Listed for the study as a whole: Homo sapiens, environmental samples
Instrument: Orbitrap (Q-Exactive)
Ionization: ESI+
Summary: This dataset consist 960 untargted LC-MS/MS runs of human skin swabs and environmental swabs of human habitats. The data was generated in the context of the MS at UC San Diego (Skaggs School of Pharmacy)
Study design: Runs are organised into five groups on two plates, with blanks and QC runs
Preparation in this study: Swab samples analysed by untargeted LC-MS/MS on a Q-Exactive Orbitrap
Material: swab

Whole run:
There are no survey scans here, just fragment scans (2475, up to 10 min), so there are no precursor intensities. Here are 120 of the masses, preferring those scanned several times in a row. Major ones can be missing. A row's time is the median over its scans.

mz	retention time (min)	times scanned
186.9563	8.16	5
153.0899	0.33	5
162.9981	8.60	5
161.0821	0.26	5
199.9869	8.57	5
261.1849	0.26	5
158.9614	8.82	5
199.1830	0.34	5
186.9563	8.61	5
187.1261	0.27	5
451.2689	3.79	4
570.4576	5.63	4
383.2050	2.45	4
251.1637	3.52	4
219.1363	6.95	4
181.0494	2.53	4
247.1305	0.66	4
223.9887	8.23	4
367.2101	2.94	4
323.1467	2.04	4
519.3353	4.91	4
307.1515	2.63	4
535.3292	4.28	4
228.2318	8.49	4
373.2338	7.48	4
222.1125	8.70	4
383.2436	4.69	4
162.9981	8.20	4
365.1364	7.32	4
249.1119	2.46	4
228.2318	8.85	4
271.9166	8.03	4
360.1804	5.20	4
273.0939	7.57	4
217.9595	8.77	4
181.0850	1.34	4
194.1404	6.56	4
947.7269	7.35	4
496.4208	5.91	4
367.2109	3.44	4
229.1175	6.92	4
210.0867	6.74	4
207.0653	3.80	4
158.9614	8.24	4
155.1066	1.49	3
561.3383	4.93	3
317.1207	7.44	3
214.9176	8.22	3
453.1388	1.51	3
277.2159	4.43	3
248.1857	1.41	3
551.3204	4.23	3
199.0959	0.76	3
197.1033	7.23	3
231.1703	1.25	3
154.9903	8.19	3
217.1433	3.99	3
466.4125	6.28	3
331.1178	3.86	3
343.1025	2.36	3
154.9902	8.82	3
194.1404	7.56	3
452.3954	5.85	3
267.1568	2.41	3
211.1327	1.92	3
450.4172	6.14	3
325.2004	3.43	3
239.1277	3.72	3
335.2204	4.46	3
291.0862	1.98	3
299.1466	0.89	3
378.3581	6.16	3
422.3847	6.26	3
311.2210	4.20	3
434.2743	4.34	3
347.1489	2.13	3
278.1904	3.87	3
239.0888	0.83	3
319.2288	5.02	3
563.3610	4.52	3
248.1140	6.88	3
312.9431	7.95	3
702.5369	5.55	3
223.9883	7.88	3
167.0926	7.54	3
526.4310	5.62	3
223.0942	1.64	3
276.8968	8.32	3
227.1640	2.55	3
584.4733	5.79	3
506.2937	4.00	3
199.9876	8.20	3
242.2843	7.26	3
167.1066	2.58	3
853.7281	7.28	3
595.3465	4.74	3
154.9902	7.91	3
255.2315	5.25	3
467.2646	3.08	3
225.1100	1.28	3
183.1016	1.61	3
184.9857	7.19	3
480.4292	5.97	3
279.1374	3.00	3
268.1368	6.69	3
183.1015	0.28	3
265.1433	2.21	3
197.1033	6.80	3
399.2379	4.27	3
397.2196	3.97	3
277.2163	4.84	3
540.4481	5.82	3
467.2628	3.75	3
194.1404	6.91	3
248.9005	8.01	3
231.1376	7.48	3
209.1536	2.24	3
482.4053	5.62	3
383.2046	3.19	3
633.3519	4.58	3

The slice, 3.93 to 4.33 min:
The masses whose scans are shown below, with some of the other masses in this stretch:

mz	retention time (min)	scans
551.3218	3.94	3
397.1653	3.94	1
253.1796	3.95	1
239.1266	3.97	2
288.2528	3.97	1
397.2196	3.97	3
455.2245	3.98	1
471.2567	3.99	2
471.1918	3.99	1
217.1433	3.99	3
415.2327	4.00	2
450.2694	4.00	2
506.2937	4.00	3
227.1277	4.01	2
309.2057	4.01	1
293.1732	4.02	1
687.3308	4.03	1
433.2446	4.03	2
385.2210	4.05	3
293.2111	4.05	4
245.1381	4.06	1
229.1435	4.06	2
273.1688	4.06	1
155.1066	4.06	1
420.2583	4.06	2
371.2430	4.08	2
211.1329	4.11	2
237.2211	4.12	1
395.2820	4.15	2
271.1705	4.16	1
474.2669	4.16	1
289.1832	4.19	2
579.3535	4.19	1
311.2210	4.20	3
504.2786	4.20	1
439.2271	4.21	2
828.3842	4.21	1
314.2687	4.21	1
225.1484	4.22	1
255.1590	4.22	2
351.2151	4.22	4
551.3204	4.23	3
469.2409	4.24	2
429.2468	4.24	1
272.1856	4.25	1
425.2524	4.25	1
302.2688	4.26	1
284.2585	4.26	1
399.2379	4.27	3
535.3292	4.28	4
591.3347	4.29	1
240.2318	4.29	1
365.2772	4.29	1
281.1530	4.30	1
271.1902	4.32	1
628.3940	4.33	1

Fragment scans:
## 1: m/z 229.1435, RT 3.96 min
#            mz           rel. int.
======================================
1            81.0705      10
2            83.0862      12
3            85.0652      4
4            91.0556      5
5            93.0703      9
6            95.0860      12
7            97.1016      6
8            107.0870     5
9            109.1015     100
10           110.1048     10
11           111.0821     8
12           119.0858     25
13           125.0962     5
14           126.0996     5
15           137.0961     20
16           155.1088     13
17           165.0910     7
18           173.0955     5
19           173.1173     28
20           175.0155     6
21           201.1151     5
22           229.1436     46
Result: The ion is C12H21O4+. Estimated probability 1.00.

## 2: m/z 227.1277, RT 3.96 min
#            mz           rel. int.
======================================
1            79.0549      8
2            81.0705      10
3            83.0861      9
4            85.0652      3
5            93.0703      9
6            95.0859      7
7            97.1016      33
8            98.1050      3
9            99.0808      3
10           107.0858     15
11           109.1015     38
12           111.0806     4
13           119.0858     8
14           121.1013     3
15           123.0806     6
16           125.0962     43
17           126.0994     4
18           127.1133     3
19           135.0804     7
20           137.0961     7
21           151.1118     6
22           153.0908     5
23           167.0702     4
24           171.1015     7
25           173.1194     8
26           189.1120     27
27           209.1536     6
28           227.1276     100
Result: The ion is C12H19O4+. May be an in-source fragment. Estimated probability 0.99.

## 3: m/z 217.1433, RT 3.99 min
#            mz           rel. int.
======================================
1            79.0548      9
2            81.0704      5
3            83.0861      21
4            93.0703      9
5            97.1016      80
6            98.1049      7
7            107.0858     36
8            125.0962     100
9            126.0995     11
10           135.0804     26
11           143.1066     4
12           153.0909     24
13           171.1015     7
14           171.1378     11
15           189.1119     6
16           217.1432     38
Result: The ion is C11H21O4+. Estimated probability 1.00.

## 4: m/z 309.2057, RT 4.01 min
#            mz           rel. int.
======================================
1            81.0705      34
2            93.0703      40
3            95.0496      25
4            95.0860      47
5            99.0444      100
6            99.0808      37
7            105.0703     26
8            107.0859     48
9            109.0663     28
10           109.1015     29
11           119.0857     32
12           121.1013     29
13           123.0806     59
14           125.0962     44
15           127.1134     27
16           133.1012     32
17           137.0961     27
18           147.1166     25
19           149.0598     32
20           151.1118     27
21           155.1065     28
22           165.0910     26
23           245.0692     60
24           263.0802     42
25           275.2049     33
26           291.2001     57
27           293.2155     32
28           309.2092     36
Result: The ion is C18H29O4+. Estimated probability 1.00.

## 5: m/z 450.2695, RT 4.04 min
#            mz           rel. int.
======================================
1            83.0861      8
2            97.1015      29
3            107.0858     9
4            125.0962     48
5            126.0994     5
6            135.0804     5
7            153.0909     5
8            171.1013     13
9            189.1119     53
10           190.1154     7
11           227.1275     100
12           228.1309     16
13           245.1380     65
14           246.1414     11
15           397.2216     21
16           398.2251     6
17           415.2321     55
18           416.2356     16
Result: Best ion formula, uncertain: C21H40NO9+.

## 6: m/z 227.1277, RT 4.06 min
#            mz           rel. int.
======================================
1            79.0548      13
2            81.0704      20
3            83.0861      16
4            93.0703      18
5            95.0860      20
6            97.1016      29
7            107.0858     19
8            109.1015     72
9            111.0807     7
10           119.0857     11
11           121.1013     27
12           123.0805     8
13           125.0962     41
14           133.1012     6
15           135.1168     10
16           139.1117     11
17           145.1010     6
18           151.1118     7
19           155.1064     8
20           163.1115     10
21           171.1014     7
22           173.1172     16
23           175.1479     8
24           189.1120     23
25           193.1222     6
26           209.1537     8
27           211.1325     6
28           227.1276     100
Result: The ion is C12H19O4+. May be an in-source fragment. Estimated probability 0.99.

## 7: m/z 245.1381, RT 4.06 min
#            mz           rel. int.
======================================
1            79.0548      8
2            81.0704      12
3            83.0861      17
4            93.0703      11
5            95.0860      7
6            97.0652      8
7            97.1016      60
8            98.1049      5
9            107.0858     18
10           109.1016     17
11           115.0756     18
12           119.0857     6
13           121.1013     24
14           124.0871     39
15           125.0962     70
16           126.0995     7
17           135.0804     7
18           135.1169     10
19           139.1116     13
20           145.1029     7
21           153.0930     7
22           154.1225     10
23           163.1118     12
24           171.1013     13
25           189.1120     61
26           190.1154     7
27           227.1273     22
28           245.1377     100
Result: The ion is C12H21O5+. Estimated probability 0.99.

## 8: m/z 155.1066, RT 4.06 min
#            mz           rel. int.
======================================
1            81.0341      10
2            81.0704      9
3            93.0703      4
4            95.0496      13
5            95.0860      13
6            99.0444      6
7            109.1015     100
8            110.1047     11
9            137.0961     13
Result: The ion is C9H15O2+. Estimated probability 1.00.

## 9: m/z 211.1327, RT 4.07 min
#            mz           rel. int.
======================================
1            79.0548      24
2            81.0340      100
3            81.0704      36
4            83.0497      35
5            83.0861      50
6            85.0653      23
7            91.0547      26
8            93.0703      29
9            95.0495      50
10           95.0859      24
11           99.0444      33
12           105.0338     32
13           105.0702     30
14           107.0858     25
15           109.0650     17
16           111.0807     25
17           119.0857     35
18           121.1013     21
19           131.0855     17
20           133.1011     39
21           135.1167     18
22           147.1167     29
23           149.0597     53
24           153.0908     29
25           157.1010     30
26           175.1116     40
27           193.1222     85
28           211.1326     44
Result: The ion is C12H19O3+. Estimated probability 1.00.

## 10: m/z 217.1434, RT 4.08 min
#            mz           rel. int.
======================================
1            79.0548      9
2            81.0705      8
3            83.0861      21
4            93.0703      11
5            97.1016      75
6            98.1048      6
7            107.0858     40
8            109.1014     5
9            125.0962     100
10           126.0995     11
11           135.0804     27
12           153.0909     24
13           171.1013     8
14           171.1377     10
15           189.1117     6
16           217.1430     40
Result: The ion is C11H21O4+. Estimated probability 1.00.

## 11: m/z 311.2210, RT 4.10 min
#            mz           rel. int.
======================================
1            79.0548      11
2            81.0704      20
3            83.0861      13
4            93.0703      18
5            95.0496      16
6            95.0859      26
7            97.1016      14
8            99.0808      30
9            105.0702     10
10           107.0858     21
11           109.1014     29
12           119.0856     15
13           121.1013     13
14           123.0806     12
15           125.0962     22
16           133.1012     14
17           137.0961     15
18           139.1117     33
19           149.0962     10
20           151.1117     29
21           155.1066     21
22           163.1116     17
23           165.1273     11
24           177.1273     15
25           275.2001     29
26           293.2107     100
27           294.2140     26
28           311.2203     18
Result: The ion is C18H31O4+. Estimated probability 1.00.

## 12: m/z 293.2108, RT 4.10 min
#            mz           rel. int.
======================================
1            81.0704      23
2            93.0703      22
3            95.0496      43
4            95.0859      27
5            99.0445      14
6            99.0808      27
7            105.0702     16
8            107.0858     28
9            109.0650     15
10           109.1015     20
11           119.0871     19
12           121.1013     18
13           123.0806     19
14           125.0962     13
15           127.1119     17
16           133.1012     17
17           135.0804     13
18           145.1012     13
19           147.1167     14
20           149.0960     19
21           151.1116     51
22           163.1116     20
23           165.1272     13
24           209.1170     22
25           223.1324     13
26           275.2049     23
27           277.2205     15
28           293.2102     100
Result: The ion is C18H29O3+. Estimated probability 1.00.

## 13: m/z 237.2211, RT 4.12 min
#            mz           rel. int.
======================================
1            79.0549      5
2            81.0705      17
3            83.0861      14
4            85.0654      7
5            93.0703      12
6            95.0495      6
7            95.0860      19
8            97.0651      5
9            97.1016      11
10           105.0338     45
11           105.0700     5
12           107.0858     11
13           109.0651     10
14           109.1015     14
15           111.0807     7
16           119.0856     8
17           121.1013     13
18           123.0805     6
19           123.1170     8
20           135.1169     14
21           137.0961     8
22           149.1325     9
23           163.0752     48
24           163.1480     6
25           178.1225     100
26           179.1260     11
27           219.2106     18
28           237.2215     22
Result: Likely formula C16H28O ([M+H]+, ion C16H29O+).

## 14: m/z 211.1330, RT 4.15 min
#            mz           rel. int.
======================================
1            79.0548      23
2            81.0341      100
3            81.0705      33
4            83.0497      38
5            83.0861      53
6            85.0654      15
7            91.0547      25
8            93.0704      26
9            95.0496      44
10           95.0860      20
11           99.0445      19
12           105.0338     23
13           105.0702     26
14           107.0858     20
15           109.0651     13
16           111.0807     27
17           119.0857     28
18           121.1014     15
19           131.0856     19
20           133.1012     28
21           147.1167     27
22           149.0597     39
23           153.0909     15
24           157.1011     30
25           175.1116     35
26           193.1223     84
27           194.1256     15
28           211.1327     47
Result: The ion is C12H19O3+. Estimated probability 1.00.

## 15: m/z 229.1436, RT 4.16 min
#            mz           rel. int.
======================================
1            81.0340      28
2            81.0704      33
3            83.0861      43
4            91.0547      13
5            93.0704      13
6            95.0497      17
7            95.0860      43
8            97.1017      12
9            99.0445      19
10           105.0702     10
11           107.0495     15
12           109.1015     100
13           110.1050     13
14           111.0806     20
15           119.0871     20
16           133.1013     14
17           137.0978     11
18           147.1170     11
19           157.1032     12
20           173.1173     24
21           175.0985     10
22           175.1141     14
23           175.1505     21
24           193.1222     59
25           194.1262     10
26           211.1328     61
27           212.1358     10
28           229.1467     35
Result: The ion is C12H21O4+. Estimated probability 1.00.

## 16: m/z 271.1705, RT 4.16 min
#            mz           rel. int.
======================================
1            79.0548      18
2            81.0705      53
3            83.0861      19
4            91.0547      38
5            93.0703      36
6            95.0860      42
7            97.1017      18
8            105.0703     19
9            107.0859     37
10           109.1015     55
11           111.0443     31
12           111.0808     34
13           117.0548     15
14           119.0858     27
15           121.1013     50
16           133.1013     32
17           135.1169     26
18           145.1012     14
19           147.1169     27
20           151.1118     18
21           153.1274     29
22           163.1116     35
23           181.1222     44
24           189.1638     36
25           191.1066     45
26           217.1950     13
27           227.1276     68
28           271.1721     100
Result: Small ions: 121.1013 C9H13+, 109.1015 C8H13+, 95.0860 C7H11+, 91.0547 C7H7+, 81.0705 C6H9+.

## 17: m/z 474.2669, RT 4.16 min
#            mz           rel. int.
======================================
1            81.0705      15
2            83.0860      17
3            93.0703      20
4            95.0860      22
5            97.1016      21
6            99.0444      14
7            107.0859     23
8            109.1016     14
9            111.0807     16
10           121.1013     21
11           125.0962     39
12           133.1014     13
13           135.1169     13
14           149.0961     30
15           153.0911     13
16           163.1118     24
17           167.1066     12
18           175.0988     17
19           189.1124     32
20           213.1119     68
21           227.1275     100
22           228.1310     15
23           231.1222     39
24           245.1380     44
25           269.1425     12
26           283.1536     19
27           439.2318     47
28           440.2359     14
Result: Small ions: 163.1118 C11H15O+, 149.0961 C10H13O+, 121.1013 C9H13+, 107.0859 C8H11+, 95.0860 C7H11+.

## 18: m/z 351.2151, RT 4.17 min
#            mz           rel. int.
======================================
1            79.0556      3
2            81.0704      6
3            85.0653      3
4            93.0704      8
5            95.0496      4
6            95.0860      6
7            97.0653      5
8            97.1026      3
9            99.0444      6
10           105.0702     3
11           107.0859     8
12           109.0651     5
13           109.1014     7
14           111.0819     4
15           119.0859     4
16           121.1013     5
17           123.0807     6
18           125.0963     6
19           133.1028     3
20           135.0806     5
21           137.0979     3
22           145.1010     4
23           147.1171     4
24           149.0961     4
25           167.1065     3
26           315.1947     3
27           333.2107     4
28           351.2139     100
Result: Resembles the [M+H-H2O]+ spectrum of FA 18:3;O2 (m/z 293.2111); the precursor differs by +C2H2O2. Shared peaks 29, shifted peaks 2. That gives C20H31O5+. The scaffold is a hypothesis.

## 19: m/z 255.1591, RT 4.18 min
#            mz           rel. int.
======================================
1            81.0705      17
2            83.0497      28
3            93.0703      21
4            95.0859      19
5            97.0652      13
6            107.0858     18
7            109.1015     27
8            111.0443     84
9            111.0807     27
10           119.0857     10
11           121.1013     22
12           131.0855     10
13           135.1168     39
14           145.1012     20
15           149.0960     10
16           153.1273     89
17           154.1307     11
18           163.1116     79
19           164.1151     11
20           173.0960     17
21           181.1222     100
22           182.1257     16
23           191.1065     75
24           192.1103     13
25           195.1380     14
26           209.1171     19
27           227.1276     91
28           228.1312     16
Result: Likely formula C14H22O4 ([M+H]+, ion C14H23O4+). Estimated probability 0.96.
Possible structures for C14H22O4 [M+H]+ (probability): ethyl 7-(3-hydroxy-5-oxocyclopenten-1-yl)heptanoate, CCOC(=O)CCCCCCC1=CC(O)CC1=O, p=10%; ethyl 7-(2,5-dioxocyclopentyl)heptanoate, CCOC(=O)CCCCCCC1C(=O)CCC1=O, p=10%; not listed, p=80%

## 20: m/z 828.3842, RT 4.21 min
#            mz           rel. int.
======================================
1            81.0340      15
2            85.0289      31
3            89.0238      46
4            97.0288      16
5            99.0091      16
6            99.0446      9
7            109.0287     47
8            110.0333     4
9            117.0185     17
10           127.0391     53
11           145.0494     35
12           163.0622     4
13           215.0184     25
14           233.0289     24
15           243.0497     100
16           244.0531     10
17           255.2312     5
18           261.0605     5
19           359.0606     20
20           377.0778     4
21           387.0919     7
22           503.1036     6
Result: Best ion formula, uncertain: C36H62NO20+. Estimated probability 0.63.

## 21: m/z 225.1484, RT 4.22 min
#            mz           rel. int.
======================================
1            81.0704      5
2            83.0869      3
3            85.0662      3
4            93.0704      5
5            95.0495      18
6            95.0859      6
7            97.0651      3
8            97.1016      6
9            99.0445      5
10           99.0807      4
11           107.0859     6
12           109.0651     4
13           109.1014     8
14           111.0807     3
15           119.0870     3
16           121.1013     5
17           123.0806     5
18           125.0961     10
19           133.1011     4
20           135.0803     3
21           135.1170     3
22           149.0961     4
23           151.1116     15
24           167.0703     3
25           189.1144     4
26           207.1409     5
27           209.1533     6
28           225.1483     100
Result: The ion is C13H21O3+. Estimated probability 1.00.

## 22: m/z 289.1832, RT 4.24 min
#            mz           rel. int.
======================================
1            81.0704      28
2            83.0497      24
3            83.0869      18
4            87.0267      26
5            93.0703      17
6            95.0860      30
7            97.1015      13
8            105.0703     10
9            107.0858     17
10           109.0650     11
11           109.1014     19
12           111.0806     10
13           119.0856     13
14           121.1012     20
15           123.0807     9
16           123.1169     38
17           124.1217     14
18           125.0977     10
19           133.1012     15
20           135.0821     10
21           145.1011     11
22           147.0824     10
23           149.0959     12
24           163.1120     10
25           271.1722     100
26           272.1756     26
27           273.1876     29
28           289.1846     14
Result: The ion is best explained as C15H29O3S+.

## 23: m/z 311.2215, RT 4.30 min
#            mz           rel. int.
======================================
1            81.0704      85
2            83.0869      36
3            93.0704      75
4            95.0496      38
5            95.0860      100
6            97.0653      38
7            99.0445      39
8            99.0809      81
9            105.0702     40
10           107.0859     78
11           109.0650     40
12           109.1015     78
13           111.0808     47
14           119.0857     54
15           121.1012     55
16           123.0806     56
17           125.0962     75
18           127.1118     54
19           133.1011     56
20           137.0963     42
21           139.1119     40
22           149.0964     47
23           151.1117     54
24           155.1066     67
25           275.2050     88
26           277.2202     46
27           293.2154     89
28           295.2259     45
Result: The ion is C18H31O4+. Estimated probability 1.00.

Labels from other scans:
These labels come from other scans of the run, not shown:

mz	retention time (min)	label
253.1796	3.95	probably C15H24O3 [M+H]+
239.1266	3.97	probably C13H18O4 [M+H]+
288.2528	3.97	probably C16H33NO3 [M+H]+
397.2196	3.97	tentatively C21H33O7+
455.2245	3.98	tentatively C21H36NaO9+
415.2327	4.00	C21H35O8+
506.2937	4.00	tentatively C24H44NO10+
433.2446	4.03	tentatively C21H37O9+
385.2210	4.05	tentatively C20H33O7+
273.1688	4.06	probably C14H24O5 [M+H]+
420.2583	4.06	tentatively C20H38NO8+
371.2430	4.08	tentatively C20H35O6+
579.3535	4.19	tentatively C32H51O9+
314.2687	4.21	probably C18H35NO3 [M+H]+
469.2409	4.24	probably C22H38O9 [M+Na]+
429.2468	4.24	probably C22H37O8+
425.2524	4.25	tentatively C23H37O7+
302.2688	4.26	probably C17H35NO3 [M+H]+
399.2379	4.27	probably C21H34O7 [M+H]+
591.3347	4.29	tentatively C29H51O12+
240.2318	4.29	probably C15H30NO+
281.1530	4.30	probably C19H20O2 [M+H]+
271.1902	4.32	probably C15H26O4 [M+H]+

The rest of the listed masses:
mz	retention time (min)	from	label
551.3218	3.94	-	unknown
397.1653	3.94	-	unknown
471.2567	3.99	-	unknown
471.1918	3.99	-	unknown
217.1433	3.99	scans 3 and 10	C11H21O4+
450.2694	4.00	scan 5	tentatively C21H40NO9+
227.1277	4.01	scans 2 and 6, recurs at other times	C12H19O4+ (perhaps background, or a peak's tail)
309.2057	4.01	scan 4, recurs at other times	C18H29O4+ (perhaps background, or a peak's tail)
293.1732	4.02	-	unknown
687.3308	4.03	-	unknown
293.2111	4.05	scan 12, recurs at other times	C18H29O3+ (perhaps background, or a peak's tail)
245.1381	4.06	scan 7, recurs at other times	C12H21O5+ (perhaps background, or a peak's tail)
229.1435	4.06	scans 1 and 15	C12H21O4+
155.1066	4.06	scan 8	C9H15O2+
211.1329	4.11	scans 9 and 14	C12H19O3+
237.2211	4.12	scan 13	probably C16H28O [M+H]+
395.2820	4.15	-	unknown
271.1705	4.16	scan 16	unknown
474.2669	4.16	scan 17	unknown
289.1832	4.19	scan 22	C15H29O3S+
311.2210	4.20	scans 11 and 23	C18H31O4+
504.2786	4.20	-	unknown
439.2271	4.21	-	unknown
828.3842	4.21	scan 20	tentatively C36H62NO20+
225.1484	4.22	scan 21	C13H21O3+
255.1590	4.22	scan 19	probably C14H22O4 [M+H]+
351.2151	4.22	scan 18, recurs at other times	C20H31O5+ (perhaps background, or a peak's tail)
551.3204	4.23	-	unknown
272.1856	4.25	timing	probably [M+NH4]+ of the molecule that gives 255.1590 (C14H22O4)
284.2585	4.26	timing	probably [M+H-H2O]+ of the molecule that gives 302.2688 (C17H35NO3)
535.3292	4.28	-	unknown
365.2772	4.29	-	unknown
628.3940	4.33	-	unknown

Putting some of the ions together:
- At 4.22 min, 2 masses probably come from one molecule, C14H22O4: 255.1590 [M+H]+ and 272.1856 [M+NH4]+.
- At 4.26 min, 2 masses probably come from one molecule, C17H35NO3: 302.2688 [M+H]+ and 284.2585 [M+H-H2O]+.